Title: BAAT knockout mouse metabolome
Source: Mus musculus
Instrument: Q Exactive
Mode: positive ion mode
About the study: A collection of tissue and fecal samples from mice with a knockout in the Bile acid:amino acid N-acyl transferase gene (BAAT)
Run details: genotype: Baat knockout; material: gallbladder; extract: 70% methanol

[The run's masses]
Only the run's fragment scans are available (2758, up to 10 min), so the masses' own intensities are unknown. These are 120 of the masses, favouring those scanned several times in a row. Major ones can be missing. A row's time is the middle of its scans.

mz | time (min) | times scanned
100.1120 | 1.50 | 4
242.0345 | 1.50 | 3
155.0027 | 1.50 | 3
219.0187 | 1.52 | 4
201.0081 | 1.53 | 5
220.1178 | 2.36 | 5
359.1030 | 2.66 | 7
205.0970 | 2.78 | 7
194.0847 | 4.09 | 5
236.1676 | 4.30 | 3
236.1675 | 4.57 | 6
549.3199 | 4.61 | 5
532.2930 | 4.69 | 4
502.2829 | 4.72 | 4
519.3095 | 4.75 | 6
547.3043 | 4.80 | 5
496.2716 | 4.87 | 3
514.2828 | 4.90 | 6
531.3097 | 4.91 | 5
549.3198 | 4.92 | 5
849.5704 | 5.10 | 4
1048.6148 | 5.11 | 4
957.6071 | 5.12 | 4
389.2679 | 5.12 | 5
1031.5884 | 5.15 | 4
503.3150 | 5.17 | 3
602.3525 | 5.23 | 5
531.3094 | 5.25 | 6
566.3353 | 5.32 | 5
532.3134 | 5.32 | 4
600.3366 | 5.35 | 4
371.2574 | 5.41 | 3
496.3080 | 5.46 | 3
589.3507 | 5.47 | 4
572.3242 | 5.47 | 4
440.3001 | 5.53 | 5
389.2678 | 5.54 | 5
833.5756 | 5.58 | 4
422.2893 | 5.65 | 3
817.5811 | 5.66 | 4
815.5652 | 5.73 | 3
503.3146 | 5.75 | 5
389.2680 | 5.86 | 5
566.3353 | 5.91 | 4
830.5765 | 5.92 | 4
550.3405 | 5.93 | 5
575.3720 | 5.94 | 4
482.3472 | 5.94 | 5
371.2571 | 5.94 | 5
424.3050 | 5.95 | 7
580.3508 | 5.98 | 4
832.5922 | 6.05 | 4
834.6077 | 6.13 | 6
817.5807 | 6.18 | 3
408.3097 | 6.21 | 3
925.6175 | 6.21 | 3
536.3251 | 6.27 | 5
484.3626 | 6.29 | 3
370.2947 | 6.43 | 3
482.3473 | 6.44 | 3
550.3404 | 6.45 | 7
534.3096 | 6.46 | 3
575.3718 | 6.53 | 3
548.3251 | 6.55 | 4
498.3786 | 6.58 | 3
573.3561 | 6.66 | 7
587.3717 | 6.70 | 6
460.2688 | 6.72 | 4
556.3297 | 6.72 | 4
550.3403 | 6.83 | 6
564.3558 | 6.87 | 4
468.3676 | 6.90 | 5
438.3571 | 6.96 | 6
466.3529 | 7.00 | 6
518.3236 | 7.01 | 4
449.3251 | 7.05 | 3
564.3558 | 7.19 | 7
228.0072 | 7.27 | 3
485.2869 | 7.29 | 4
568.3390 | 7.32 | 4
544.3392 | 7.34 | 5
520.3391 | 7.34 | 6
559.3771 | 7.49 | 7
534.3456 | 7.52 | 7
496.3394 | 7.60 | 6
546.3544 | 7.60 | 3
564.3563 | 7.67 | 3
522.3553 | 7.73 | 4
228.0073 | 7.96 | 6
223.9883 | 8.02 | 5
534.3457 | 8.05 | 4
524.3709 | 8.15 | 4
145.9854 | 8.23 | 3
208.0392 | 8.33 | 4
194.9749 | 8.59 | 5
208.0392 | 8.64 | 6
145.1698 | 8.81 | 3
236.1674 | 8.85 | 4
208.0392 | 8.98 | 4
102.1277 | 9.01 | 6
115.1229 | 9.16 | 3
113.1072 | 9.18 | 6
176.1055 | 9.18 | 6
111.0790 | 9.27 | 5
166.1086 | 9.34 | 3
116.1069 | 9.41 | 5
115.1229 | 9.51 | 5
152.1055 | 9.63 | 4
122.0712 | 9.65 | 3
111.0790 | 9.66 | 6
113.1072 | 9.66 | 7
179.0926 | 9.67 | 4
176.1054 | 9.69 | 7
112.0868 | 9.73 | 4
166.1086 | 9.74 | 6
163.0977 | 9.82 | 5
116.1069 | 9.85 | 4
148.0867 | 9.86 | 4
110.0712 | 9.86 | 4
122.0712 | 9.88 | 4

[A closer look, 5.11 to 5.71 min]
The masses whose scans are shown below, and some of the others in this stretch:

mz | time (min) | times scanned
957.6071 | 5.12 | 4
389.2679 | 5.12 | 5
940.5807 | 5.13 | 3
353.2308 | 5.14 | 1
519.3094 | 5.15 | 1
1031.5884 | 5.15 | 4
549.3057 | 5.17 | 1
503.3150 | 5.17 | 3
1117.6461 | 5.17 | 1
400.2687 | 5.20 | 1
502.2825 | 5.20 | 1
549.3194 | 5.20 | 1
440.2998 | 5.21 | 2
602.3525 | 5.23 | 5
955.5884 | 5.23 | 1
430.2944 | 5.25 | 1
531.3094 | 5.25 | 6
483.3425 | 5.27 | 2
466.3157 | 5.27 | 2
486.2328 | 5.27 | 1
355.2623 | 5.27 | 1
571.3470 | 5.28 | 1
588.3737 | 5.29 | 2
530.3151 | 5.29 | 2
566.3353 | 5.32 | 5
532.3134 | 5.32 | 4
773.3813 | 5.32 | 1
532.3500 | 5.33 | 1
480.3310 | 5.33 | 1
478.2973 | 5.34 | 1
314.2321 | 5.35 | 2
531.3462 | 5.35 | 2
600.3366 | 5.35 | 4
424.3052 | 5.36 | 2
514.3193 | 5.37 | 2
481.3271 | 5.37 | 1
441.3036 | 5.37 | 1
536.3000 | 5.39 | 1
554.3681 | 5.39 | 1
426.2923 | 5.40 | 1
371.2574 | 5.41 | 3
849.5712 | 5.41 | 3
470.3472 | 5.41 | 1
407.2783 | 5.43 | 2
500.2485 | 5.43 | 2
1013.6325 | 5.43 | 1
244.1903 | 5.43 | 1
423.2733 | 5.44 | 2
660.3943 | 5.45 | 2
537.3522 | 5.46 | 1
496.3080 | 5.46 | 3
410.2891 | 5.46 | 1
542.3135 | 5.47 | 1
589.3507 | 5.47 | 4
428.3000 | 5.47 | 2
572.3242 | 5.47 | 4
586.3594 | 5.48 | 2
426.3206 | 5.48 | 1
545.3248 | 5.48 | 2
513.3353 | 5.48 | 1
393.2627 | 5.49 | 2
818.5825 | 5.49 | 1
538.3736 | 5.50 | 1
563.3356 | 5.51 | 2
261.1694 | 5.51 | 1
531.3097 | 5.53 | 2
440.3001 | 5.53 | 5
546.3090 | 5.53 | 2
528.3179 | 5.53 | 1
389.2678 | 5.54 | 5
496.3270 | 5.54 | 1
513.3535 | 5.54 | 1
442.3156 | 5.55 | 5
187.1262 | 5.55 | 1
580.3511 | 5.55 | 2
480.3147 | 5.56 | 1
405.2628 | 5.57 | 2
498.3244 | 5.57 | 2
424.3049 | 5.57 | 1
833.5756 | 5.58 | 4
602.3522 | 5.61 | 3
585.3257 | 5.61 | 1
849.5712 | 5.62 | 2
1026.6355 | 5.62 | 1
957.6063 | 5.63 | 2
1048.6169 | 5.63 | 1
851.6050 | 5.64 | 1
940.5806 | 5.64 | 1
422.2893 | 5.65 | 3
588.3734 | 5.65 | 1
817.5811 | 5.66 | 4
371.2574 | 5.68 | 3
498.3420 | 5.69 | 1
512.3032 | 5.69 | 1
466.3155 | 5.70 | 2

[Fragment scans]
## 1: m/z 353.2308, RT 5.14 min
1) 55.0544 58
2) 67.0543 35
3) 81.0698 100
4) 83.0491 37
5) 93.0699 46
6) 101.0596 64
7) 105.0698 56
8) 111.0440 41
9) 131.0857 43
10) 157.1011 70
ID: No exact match. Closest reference: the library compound, CCC=CCC(O)C=CC1C(O)CC2OC(=CCCCC(=O)O)CC21 ([M+H]+ 351.2166), shifted by +2.0157 (+H2). Formula C20H32O5, [M+H]+. The link is tentative.

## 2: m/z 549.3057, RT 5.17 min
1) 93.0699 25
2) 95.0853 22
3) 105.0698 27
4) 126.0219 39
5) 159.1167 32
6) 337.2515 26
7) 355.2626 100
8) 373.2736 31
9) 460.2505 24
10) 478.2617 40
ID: Assigned ions: 373.2736 C24H37O3+, 355.2626 C24H35O2+, 337.2515 C24H33O+, 105.0698 C8H9+. Ion formula C30H45O9+; adduct and structure open. Likely class: Steroids and steroid derivatives.

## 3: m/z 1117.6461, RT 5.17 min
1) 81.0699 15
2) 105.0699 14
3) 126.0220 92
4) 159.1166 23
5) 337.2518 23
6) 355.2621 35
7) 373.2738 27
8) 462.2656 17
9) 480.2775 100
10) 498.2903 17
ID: Fragments with one fitting formula: 105.0699 C8H9+, 81.0699 C6H9+.

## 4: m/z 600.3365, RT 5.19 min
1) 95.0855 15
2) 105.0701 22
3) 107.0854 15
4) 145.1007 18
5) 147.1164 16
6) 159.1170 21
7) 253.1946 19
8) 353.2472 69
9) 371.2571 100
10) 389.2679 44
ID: Assigned ions: 389.2679 C24H37O4+, 371.2571 C24H35O3+, 253.1946 C19H25+, 147.1164 C11H15+, 105.0701 C8H9+, 95.0855 C7H11+. C30H50NO11+; most likely C30H46O11 as [M+NH4]+. No structure assigned. Likely class: Steroids and steroid derivatives.

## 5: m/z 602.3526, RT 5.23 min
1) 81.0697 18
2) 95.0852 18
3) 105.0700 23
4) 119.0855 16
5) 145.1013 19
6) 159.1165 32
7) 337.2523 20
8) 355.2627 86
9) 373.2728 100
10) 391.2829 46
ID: [M+NH4]+ of C30H48O11; a weak lead is CC(CCC(=O)O)C1CCC2C3C(OC4OC(C(=O)O)C(O)C(O)C4O)C(O)C4CC(O)CCC4(C)C3CCC12C or something close to it. Likely class: Steroids and steroid derivatives.
Chance of each structure for C30H48O11 [M+NH4]+: CC(CCC(=O)O)C1CCC2C3C(OC4OC(C(=O)O)C(O)C(O)C4O)C(O)C4CC(O)CCC4(C)C3CCC12C, p=0.12; hyocholate 6-O-(beta-glucuronate), CC(CCC(=O)O)C1CCC2C3C(O)C(OC4OC(C(=O)O)C(O)C(O)C4O)C4CC(O)CCC4(C)C3CCC12C, p=0.12; Cholic acid glucuronide, CC(CCC(=O)O)C1CCC2C3C(O)CC4CC(OC5OC(C(=O)O)C(O)C(O)C5O)CCC4(C)C3CC(O)C12C, p=0.03; CC(CCC(=O)O)C1CCC2C3C(O)C(O)C4CC(OC5OC(C(=O)O)C(O)C(O)C5O)CCC4(C)C3CCC12C (in silico), p=0.03; not listed, p=0.70

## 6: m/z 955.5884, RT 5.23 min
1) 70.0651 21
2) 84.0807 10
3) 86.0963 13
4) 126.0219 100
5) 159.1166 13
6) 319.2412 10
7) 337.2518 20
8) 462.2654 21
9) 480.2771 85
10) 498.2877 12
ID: C54H87N2O8S2+; most likely C27H43NO4S as [2M+H]+. No structure assigned. Another ion of the same compound would help confirm this.

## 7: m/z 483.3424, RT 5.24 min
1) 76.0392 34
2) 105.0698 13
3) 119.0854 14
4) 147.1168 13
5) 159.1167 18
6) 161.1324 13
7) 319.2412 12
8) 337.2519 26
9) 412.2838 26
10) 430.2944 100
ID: Assigned product ions: 430.2944 C26H40NO4+, 412.2838 C26H38NO3+, 337.2519 C24H33O+, 76.0392 C2H6NO2+. [M+NH4]+ of C26H43NO6; probably glycohyocholic acid, CC(CCC(=O)NCC(=O)O)C1CCC2C3C(O)C(O)C4CC(O)CCC4(C)C3CCC12C or a near isomer. Likely class: Steroids and steroid derivatives.
Chance of each structure for C26H43NO6 [M+NH4]+: glycohyocholic acid, CC(CCC(=O)NCC(=O)O)C1CCC2C3C(O)C(O)C4CC(O)CCC4(C)C3CCC12C, p=0.43; CC(CCC(=O)NCC(=O)O)C1CCC2C3(O)CCC4CC(O)CCC4(C)C3CC(O)C12C, p=0.06; CC(CCC(=O)NCC(=O)O)C1CCC2C3CC(O)C4(O)CC(O)CCC4(C)C3CCC12C, p=0.05; not listed, p=0.46

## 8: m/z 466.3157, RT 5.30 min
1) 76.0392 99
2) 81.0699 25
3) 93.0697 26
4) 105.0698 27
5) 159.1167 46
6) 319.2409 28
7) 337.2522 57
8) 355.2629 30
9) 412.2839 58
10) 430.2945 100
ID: Appears at about the same time as scan 7, and together they fit one molecule, C26H43NO6, as [M+NH4]+ there and [M+H]+ here. Without that clue: [M+H]+ of glycocholic acid (C26H43NO6); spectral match. CC(CCC(=O)NCC(=O)O)C1CCC2C3C(O)CC4CC(O)CCC4(C)C3CC(O)C12C Alternative with the same formula: glycohyocholic acid (CC(CCC(=O)NCC(=O)O)C1CCC2C3C(O)C(O)C4CC(O)CCC4(C)C3CCC12C). (Lipids and lipid-like molecules / Steroids and steroid derivatives)

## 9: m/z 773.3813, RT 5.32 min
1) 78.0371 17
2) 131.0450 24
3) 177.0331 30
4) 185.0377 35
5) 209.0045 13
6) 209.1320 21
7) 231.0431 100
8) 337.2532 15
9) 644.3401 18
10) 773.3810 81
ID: Neutral losses: C5H7NO3 to 644.3401.

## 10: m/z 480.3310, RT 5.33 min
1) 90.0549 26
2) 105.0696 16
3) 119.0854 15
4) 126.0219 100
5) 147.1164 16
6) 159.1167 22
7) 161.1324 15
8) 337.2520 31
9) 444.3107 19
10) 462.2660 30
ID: Neutral losses: 2 H2O to 444.3107. Tentative composition C27H46NO6+. Likely class: Steroids and steroid derivatives.

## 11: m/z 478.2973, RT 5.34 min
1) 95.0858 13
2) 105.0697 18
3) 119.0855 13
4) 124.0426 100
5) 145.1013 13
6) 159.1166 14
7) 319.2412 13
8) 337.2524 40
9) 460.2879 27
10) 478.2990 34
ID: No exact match. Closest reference: taurohyocholic acid, CC(CCC(=O)NCCS(=O)(=O)O)C1CCC2C3C(O)C(O)C4CC(O)CCC4(C)C3CCC12C ([M+H-2H2O]+ 480.2778), shifted by -1.9793 (+CH2 -O). Ion formula C27H44NO4S+. Treat the relationship as a lead only.

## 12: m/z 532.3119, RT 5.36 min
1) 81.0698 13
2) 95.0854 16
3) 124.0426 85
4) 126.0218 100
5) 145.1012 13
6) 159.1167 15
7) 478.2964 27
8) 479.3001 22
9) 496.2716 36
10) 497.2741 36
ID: Neutral losses: H2O + NH3 to 497.2741. C26H47N2O7S+; most likely C26H43NO7S as [M+NH4]+. No structure assigned. Likely class: Steroids and steroid derivatives. What was isolated is the M+1 isotope of that ion.

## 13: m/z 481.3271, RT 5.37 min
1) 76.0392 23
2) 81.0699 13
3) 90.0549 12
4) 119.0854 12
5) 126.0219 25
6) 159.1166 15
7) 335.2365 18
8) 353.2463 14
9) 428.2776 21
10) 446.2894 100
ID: Fragment formulas: 446.2894 C26H40NO5+, 428.2776 C26H38NO4+, 335.2365 C24H31O+, 76.0392 C2H6NO2+. Tentative composition C26H45N2O6+. Likely class: Steroids and steroid derivatives.

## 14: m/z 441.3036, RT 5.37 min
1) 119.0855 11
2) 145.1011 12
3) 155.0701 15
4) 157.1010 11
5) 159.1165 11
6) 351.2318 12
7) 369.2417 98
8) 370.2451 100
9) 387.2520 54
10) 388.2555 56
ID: C24H42NO6+; most likely C24H38O6 as [M+NH4]+. No structure assigned. Likely class: Steroids and steroid derivatives. What was isolated is the M+1 isotope of that ion.

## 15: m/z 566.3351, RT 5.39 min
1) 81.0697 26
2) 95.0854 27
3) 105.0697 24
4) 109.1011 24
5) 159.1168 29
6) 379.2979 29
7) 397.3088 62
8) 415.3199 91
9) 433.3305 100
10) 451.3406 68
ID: Ion formula C27H52NO9S+; adduct and structure open. Likely class: Steroids and steroid derivatives.

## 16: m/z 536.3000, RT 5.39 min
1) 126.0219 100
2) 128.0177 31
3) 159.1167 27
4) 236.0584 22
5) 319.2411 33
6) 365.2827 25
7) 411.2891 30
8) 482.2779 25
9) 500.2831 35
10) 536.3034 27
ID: No annotation.

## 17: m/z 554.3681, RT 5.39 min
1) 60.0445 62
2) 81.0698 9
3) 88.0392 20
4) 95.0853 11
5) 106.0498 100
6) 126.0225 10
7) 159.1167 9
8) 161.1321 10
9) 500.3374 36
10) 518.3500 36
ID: Peaks explained: 500.3374 C30H46NO5+, 106.0498 C3H8NO3+, 95.0853 C7H11+, 88.0392 C3H6NO2+. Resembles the [M+H]+ spectrum of Ser-aMCA (CC(CCC(=O)NC(CO)C(=O)O)C1CCC2C3C(O)C(O)C4CC(O)CCC4(C)C3CCC12C, m/z 496.3269); the precursor differs by +C3H6O. Ion C30H52NO8+, neutral C30H51NO8. The formula is firmer than the structure.

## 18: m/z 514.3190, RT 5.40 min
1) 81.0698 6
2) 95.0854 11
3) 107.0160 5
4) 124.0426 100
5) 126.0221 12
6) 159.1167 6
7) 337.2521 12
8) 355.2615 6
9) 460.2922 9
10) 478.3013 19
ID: Assigned product ions: 337.2521 C24H33O+, 126.0221 C2H8NO3S+, 124.0426 C3H10NO2S+, 95.0854 C7H11+. Tentative composition C27H48NO6S+.
Chance of each structure for C27H47NO6S [M+H]+: CC(CCC(=O)NCCS(C)(=O)=O)C1CCC2C3C(O)C(O)C4CC(O)CCC4(C)C3CCC12C (in silico), p=0.12; not listed, p=0.88

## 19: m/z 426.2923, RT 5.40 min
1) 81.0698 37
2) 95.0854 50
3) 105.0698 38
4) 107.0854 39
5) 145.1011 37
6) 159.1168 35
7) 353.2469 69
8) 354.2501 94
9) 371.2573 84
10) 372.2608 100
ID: Neutral losses: 3 H2O to 372.2608. C24H41O6+; most likely C24H40O6 as [M+H]+. No structure assigned. Likely class: Steroids and steroid derivatives. What was isolated is the M+1 isotope of that ion.

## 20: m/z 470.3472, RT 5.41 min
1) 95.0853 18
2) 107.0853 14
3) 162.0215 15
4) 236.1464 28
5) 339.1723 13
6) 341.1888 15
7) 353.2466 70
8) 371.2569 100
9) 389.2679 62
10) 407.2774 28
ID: Fragments: 389.2679 C24H37O4+, 371.2569 C24H35O3+, 353.2466 C24H33O2+. C26H48NO6+; most likely C26H44O6 as [M+NH4]+. No structure assigned.

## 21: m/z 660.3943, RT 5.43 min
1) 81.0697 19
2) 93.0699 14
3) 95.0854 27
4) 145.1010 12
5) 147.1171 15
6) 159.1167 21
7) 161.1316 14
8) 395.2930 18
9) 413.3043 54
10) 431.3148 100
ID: Assigned product ions: 431.3148 C27H43O4+, 95.0854 C7H11+, 81.0697 C6H9+. C33H58NO12+; most likely C33H54O12 as [M+NH4]+. No structure assigned. Likely class: Steroids and steroid derivatives.

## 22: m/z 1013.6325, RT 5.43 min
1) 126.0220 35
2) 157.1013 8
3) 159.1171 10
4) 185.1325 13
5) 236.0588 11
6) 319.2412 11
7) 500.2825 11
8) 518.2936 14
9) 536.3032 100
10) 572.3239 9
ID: Tentative composition C54H90N2NaO14+. Another ion of the same compound would help confirm this. Much of the strong signal is not assigned to this ion.

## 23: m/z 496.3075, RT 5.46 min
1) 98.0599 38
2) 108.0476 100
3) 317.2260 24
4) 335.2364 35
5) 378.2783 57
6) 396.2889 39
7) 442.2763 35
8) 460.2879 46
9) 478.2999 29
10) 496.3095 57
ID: Neutral losses: 2 H2O to 460.2879, 3 H2O to 442.2763. C27H46NO5S+; most likely C27H45NO5S as [M+H]+. No structure assigned. Likely class: Steroids and steroid derivatives.

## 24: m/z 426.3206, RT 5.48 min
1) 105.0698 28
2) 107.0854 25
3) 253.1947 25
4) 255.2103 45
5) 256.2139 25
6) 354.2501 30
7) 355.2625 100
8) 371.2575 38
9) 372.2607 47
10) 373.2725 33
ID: [M+NH4]+ of C24H40O5; probably cholic acid, CC(CCC(=O)O)C1CCC2C3C(O)CC4CC(O)CCC4(C)C3CC(O)C12C or a near isomer. Likely class: Steroids and steroid derivatives.
Chance of each structure for C24H40O5 [M+NH4]+: cholic acid, CC(CCC(=O)O)C1CCC2C3C(O)CC4CC(O)CCC4(C)C3CC(O)C12C, p=0.08; CC(CCC(=O)O)C1C(O)CC2C3C(O)CC4CCCCC4(C)C3CC(O)C21C, p=0.08; CC(CCC(=O)O)C1CCC2C3C(O)CC4CC(O)CCC4(C)C3C(O)CC12C, p=0.07; avicholic acid, CC(CCC(=O)O)C1C(O)CC2C3C(O)CC4CC(O)CCC4(C)C3CCC21C, p=0.06; CC(CCC(=O)O)C1CCC2C3C(O)CC4(O)CCCCC4(C)C3CC(O)C12C, p=0.04; not listed, p=0.67

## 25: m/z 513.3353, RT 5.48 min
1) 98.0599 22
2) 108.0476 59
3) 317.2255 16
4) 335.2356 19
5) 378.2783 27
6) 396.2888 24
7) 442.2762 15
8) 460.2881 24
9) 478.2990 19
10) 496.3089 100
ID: Elutes with scan 23, and together they fit one molecule, C27H45NO5S, as [M+H]+ there and [M+NH4]+ here. Neutral losses: NH3 to 496.3089, H2O + NH3 to 478.2990. Likely CC(CCC(=O)NCCS(C)=O)C1CCC2C3C(=O)CC4CC(O)CCC4(C)C3CC(O)C12C (C27H45NO5S, [M+NH4]+). Likely class: Steroids and steroid derivatives.
Chance of each structure for C27H45NO5S [M+NH4]+: CC(CCC(=O)NCCS(C)=O)C1CCC2C3C(=O)CC4CC(O)CCC4(C)C3CC(O)C12C, p=0.72; not listed, p=0.28

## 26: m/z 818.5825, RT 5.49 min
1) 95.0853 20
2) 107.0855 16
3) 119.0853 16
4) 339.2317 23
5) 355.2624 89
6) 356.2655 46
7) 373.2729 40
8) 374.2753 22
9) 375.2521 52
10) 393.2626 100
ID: Ion formula C48H81O10+; adduct and structure open. What was isolated is the M+1 isotope of that ion.

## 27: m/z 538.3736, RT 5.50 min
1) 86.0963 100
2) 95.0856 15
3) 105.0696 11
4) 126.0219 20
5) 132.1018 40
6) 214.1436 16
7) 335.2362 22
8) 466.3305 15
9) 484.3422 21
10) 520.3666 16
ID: Fragment formulas: 214.1436 C11H20NO3+, 132.1018 C6H14NO2+, 95.0856 C7H11+, 86.0963 C5H12N+. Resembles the [M+H]+ spectrum of Ile-CA (CCC(C)C(NC(=O)CCC(C)C1CCC2C3C(O)CC4CC(O)CCC4(C)C3CC(O)C12C)C(=O)O, m/z 522.3789); the precursor differs by +O. That gives C30H51NO7 ([M+H]+). The link is tentative.

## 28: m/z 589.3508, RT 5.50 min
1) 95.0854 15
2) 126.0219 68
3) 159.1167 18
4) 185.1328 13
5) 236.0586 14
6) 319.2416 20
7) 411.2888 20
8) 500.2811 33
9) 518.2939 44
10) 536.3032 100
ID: Peaks explained: 536.3032 C29H46NO6S+, 518.2939 C29H44NO5S+, 126.0219 C2H8NO3S+. C29H53N2O8S+; most likely C29H49NO8S as [M+NH4]+. No structure assigned. Likely class: Steroids and steroid derivatives.

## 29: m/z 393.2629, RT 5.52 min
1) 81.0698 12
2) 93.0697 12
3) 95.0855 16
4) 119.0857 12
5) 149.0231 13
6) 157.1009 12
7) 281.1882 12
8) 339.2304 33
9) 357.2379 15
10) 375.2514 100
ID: Ion formula C23H37O5+; adduct and structure open.

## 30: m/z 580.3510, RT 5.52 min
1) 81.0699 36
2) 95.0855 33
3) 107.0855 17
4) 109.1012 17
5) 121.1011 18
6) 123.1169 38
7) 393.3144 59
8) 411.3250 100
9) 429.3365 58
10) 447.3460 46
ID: C28H54NO9S+; most likely C28H50O9S as [M+NH4]+. No structure assigned. Likely class: Steroids and steroid derivatives.

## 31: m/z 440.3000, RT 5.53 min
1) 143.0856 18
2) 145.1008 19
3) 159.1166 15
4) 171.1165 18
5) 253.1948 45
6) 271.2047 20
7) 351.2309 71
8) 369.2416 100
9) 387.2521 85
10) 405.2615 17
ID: Fragments: 387.2521 C24H35O4+, 369.2416 C24H33O3+, 351.2309 C24H31O2+. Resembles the [M+NH4]+ spectrum of 3-Dehydrocholic acid (CC(CCC(=O)O)C1CCC2C3C(O)CC4CC(=O)CCC4(C)C3CC(O)C12C, m/z 424.3057); the precursor differs by +O. Likely C24H38O6, observed as [M+NH4]+. The formula is firmer than the structure.

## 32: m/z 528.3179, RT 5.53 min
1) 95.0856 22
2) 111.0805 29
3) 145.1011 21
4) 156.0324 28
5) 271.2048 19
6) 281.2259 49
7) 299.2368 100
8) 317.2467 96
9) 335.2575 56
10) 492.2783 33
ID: C27H46NO9+; most likely C27H42O9 as [M+NH4]+. No structure assigned. Likely class: Steroids and steroid derivatives.

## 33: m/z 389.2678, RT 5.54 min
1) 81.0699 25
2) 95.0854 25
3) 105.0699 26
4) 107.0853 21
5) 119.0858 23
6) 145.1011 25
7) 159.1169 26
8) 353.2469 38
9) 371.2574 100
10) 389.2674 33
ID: Assigned product ions: 371.2574 C24H35O3+, 353.2469 C24H33O2+. Ion formula C24H37O4+; adduct and structure open. Likely class: Steroids and steroid derivatives. May be an in-source fragment.

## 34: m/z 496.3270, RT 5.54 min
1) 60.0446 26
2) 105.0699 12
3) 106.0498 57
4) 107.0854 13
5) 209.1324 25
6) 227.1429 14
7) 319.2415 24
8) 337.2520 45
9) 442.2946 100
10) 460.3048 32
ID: C27H45NO7, seen as [M+H]+. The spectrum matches Ser-CA, CC(CCC(=O)NC(CO)C(=O)O)C1CCC2C3C(O)CC4CC(O)CCC4(C)C3CC(O)C12C (MSI level 2). Class: Steroids and steroid derivatives.

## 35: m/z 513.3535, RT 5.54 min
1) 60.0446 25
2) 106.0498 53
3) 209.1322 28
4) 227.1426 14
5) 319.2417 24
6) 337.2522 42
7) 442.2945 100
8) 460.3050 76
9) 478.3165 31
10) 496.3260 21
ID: Comes out with scan 34, and the two masses fit one molecule, C27H45NO7, as [M+H]+ there and [M+NH4]+ here. Neutral losses: NH3 to 496.3260, H2O + NH3 to 478.3165. Likely Ser-CA, CC(CCC(=O)NC(CO)C(=O)O)C1CCC2C3C(O)CC4CC(O)CCC4(C)C3CC(O)C12C (C27H45NO7, [M+NH4]+). Likely class: Steroids and steroid derivatives.
Chance of each structure for C27H45NO7 [M+NH4]+: Ser-CA, CC(CCC(=O)NC(CO)C(=O)O)C1CCC2C3C(O)CC4CC(O)CCC4(C)C3CC(O)C12C, p=0.72; not listed, p=0.28

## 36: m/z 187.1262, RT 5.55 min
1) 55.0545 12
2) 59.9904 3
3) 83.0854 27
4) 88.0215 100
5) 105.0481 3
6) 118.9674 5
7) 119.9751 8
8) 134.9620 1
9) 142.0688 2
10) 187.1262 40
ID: Likely 3-cyclohexyl-1,1-dimethylthiourea, CN(C)C(=S)NC1CCCCC1 (C9H18N2S, [M+H]+). Likely class: Thioureas.
Chance of each structure for C9H18N2S [M+H]+: 3-cyclohexyl-1,1-dimethylthiourea, CN(C)C(=S)NC1CCCCC1, p=0.73; not listed, p=0.27

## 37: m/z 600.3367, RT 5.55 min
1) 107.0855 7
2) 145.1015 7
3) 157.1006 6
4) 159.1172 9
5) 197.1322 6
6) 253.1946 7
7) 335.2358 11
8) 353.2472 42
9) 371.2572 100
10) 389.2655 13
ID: Assigned product ions: 371.2572 C24H35O3+, 253.1946 C19H25+, 197.1322 C15H17+, 107.0855 C8H11+. C30H50NO11+; most likely C30H46O11 as [M+NH4]+. No structure assigned. Likely class: Steroids and steroid derivatives.

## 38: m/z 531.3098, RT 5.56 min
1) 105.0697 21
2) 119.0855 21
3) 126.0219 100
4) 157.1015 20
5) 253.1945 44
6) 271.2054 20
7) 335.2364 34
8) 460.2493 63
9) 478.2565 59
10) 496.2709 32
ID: C26H47N2O7S+; most likely C26H43NO7S as [M+NH4]+. No structure assigned. Likely class: Steroids and steroid derivatives.
Chance of each structure for C26H43NO7S [M+NH4]+: 7-oxo-taurodeoxycholate, CC(CCC(=O)NCCS(=O)(=O)O)C1CCC2C3C(=O)CC4CC(O)CCC4(C)C3CC(O)C12C, p=0.17; CC(CCC(=O)NCCS(=O)(=O)O)C1CCC2C3C(=O)C(O)C4CC(O)CCC4(C)C3CCC12C (in silico), p=0.09; not listed, p=0.74

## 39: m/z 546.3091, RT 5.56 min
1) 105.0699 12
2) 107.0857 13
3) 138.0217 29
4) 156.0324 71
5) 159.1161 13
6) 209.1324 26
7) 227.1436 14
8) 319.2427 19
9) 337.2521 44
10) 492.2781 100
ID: C27H48NO8S+; most likely C27H47NO8S as [M+H]+. No structure assigned. Likely class: Steroids and steroid derivatives.
Chance of each structure for C27H47NO8S [M+H]+: CC(CCC(=O)NC(CO)CS(=O)(=O)O)C1CCC2C3C(O)CC4CC(O)CCC4(C)C3CC(O)C12C, p=0.45; CC(CCC(=O)NCC(O)CS(=O)(=O)O)C1CCC2C3C(O)CC4CC(O)CCC4(C)C3CC(O)C12C (in silico), p=0.07; not listed, p=0.48

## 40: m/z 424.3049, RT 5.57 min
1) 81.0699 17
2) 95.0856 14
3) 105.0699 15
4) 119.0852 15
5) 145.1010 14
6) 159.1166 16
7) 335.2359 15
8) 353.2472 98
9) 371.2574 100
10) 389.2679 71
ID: Fragment formulas: 371.2574 C24H35O3+, 353.2472 C24H33O2+. Formula C24H38O5, ion [M+NH4]+. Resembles 3-Dehydrocholic acid (CC(CCC(=O)O)C1CCC2C3C(O)CC4CC(=O)CCC4(C)C3CC(O)C12C) but not peak for peak; possibly an isomer. Class: Lipids and lipid-like molecules > Steroids and steroid derivatives.

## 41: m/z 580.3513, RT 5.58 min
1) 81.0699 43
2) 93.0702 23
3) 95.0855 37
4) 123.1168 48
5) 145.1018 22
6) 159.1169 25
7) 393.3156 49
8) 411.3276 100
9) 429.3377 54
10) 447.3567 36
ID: Ion formula C28H54NO9S+; adduct and structure open. Likely class: Steroids and steroid derivatives.

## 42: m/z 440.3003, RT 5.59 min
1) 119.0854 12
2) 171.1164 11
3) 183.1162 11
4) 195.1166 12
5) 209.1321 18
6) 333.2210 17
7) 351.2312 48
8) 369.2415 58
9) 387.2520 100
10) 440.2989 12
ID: Level 3: related to the [M+NH4]+ ion of 3-Dehydrocholic acid, CC(CCC(=O)O)C1CCC2C3C(O)CC4CC(=O)CCC4(C)C3CC(O)C12C, with +O (+15.9949 Da). That gives C24H38O6 ([M+NH4]+). The link is tentative.

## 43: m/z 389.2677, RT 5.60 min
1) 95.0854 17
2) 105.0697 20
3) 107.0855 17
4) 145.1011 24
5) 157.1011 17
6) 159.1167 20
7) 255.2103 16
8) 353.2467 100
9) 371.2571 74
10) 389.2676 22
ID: Comes out with scan 40, and together they fit one molecule, C24H38O5, as [M+NH4]+ there and [M+H-H2O]+ here. So this ion is probably C24H37O4+.

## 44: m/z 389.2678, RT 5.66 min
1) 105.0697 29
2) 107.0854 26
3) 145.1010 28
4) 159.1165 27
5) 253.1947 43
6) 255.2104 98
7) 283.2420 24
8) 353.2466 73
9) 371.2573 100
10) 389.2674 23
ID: Comes out with scan 40, and the two masses fit one molecule, C24H38O5, as [M+NH4]+ there and [M+H-H2O]+ here. So this ion is probably C24H37O4+.

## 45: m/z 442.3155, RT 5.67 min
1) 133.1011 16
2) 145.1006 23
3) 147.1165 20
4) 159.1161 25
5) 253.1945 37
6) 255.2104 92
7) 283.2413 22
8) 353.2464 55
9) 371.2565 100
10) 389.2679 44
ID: Fragments: 371.2565 C24H35O3+, 353.2464 C24H33O2+. C24H44NO6+; most likely C24H40O6 as [M+NH4]+. No structure assigned. Likely class: Steroids and steroid derivatives.
Chance of each structure for C24H40O6 [M+NH4]+: 1b,3a,7b-Trihydroxy-5b-cholanoic acid, CC12CCC3C(C(O)CC4CC(O)CC(O)C43C)C1CCC2C(O)CCCC(=O)O, p=0.05; CC(CC(O)C(=O)O)C1CC(O)C2C3C(O)CC4CC(O)CCC4(C)C3CCC12C, p=0.04; CC(C(O)CC(=O)O)C1CCC2C3C(O)CC4CC(O)CCC4(C)C3CC(O)C12C, p=0.03; not listed, p=0.88

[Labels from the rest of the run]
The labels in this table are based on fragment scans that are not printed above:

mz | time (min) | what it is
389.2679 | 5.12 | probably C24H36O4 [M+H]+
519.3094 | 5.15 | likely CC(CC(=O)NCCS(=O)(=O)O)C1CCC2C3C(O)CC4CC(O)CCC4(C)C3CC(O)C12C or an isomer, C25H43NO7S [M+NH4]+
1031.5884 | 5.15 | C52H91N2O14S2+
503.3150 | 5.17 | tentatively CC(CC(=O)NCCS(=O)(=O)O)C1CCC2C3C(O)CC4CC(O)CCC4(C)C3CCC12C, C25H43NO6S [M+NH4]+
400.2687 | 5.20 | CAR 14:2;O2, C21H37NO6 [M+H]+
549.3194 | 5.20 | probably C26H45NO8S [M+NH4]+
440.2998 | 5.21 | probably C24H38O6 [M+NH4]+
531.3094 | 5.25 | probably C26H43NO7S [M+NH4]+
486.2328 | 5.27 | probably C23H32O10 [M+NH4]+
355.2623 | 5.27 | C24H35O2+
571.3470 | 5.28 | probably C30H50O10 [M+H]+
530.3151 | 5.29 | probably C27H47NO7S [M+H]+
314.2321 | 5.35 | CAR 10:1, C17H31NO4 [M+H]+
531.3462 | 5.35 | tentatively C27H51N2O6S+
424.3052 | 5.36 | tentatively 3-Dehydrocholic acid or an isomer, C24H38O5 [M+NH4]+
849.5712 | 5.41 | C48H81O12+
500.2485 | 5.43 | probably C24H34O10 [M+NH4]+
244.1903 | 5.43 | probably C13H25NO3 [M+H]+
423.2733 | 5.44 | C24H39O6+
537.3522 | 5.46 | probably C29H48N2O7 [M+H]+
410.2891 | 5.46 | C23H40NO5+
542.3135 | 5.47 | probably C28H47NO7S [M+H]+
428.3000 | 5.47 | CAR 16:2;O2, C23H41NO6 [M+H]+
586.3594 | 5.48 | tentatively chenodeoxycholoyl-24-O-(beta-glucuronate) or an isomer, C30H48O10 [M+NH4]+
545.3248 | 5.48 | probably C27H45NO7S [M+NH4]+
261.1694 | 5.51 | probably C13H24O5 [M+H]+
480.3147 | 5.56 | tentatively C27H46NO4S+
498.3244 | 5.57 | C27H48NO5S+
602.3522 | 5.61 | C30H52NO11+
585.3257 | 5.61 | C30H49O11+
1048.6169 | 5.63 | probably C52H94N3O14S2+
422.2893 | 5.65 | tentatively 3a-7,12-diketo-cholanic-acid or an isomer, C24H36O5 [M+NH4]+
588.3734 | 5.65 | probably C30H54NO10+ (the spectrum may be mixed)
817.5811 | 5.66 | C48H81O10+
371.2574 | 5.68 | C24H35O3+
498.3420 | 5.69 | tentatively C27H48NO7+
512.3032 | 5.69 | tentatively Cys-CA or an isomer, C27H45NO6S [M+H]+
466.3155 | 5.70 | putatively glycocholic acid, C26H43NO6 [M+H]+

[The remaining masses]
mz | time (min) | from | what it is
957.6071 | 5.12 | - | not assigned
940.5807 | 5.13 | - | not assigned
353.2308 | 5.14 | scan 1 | probably C20H32O5 [M+H]+
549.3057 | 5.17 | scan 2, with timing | probably [M+H-2H2O]+ of the molecule that gives 602.3525 (C30H48O11)
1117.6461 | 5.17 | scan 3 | not assigned
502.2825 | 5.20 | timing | probably [M+H]+ of the molecule that gives 519.3094 (C25H43NO7S)
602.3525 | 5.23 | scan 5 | tentatively CC(CCC(=O)O)C1CCC2C3C(OC4OC(C(=O)O)C(O)C(O)C4O)C(O)C4CC(O)CCC4(C)C3CCC12C or an isomer, C30H48O11 [M+NH4]+
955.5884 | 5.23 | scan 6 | probably C27H43NO4S [2M+H]+
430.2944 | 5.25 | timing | probably [M+H-2H2O]+ of the molecule that gives 466.3157 (putatively glycocholic acid or an isomer)
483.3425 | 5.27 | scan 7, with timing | likely glycohyocholic acid or an isomer, C26H43NO6 [M+NH4]+, though it may just be [M+NH4]+ of the molecule that gives 466.3157 (putatively glycocholic acid or an isomer)
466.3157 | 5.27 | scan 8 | putatively glycocholic acid or an isomer, C26H43NO6 [M+H]+
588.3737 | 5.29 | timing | probably [M+NH4]+ of the molecule that gives 571.3470 (C30H50O10)
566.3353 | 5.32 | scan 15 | C27H52NO9S+
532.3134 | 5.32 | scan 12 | perhaps an isotope peak of C26H47N2O7S+
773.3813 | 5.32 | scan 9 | not assigned
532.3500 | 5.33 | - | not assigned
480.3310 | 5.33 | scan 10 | tentatively C27H46NO6+
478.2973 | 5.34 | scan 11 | C27H44NO4S+
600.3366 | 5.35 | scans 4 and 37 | probably C30H46O11 [M+NH4]+
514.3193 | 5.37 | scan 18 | tentatively C27H48NO6S+
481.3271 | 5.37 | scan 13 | tentatively C26H45N2O6+
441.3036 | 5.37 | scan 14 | perhaps an isotope peak of C24H42NO6+
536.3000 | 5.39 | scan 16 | not assigned
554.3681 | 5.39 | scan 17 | probably C30H51NO8 [M+H]+
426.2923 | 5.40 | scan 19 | perhaps an isotope peak of C24H41O6+
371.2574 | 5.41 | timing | probably [M+H-2H2O]+ of the molecule that gives 424.3052 (tentatively 3-Dehydrocholic acid or an isomer)
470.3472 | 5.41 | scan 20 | probably C26H44O6 [M+NH4]+
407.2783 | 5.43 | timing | probably [M+H]+ of the molecule that gives 424.3052 (tentatively 3-Dehydrocholic acid or an isomer)
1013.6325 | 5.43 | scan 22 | tentatively C54H90N2NaO14+ (the spectrum may be mixed)
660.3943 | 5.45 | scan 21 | probably C33H54O12 [M+NH4]+
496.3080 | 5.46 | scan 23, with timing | probably [M+H]+ of the molecule that gives 513.3353 (C27H45NO5S)
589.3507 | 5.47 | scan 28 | probably C29H49NO8S [M+NH4]+
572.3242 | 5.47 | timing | probably [M+H]+ of the molecule that gives 589.3507 (C29H49NO8S)
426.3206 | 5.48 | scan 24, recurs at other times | likely cholic acid or an isomer, C24H40O5 [M+NH4]+ (perhaps background, or a peak's tail)
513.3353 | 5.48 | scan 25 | likely CC(CCC(=O)NCCS(C)=O)C1CCC2C3C(=O)CC4CC(O)CCC4(C)C3CC(O)C12C, C27H45NO5S [M+NH4]+
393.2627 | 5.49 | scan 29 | C23H37O5+
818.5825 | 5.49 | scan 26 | perhaps an isotope peak of C48H81O10+
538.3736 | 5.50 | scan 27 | probably C30H51NO7 [M+H]+
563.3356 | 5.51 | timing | probably [M+NH4]+ of the molecule that gives 546.3090 (C27H47NO8S)
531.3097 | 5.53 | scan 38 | probably C26H43NO7S [M+NH4]+
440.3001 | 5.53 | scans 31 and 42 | probably C24H38O6 [M+NH4]+
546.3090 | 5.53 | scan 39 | probably C27H47NO8S [M+H]+
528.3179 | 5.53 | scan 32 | probably C27H42O9 [M+NH4]+
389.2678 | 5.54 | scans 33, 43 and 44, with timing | probably [M+H-H2O]+ of the molecule that gives 424.3049 (tentatively 3-Dehydrocholic acid or an isomer)
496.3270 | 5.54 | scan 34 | putatively Ser-CA, C27H45NO7 [M+H]+
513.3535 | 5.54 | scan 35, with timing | probably [M+NH4]+ of the molecule that gives 496.3270 (putatively Ser-CA)
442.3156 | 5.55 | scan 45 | probably C24H40O6 [M+NH4]+
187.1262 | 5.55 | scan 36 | likely 3-cyclohexyl-1,1-dimethylthiourea, C9H18N2S [M+H]+
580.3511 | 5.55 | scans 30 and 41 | probably C28H50O9S [M+NH4]+
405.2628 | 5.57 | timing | probably [M+H]+ of the molecule that gives 422.2893 (tentatively 3a-7,12-diketo-cholanic-acid or an isomer)
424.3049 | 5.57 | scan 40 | tentatively 3-Dehydrocholic acid or an isomer, C24H38O5 [M+NH4]+
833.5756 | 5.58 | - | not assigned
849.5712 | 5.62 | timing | probably [2M+H]+ of the molecule that gives 442.3156 (C24H40O6)
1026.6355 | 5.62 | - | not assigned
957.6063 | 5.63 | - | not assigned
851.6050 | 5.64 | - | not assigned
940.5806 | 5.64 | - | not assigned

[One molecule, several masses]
- At 5.15 min, 2 masses probably come from one molecule, likely CC(CC(=O)NCCS(=O)(=O)O)C1CCC2C3C(O)CC4CC(O)CCC4(C)C3CC(O)C12C or an isomer (C25H43NO7S): 519.3094 [M+NH4]+ and 502.2825 [M+H]+.
- At 5.23 min, 2 masses probably come from one molecule, tentatively CC(CCC(=O)O)C1CCC2C3C(OC4OC(C(=O)O)C(O)C(O)C4O)C(O)C4CC(O)CCC4(C)C3CCC12C or an isomer (C30H48O11): 602.3525 [M+NH4]+ and 549.3057 [M+H-2H2O]+.
- At 5.27 min, 2 masses probably come from one molecule, putatively glycocholic acid or an isomer (C26H43NO6): 466.3157 [M+H]+ and 430.2944 [M+H-2H2O]+.
- At 5.28 min, 2 masses probably come from one molecule, C30H50O10: 571.3470 [M+H]+ and 588.3737 [M+NH4]+.
- At 5.36 min, 3 masses probably come from one molecule, tentatively 3-Dehydrocholic acid or an isomer (C24H38O5): 424.3052 [M+NH4]+, 407.2783 [M+H]+ and 371.2574 [M+H-2H2O]+.
- At 5.47 min, 2 masses probably come from one molecule, C29H49NO8S: 589.3507 [M+NH4]+ and 572.3242 [M+H]+.
- At 5.48 min, 2 masses probably come from one molecule, likely CC(CCC(=O)NCCS(C)=O)C1CCC2C3C(=O)CC4CC(O)CCC4(C)C3CC(O)C12C (C27H45NO5S): 513.3353 [M+NH4]+ and 496.3080 [M+H]+.
- At 5.53 min, 2 masses probably come from one molecule, C27H47NO8S: 546.3090 [M+H]+ and 563.3356 [M+NH4]+.
- At 5.54 min, 2 masses probably come from one molecule, putatively Ser-CA (C27H45NO7): 496.3270 [M+H]+ and 513.3535 [M+NH4]+.
- At 5.55 min, 2 masses probably come from one molecule, C24H40O6: 442.3156 [M+NH4]+ and 849.5712 [2M+H]+.
- At 5.57 min, 2 masses probably come from one molecule, tentatively 3-Dehydrocholic acid or an isomer (C24H38O5): 424.3049 [M+NH4]+ and 389.2678 [M+H-H2O]+.
- At 5.65 min, 2 masses probably come from one molecule, tentatively 3a-7,12-diketo-cholanic-acid or an isomer (C24H36O5): 422.2893 [M+NH4]+ and 405.2628 [M+H]+.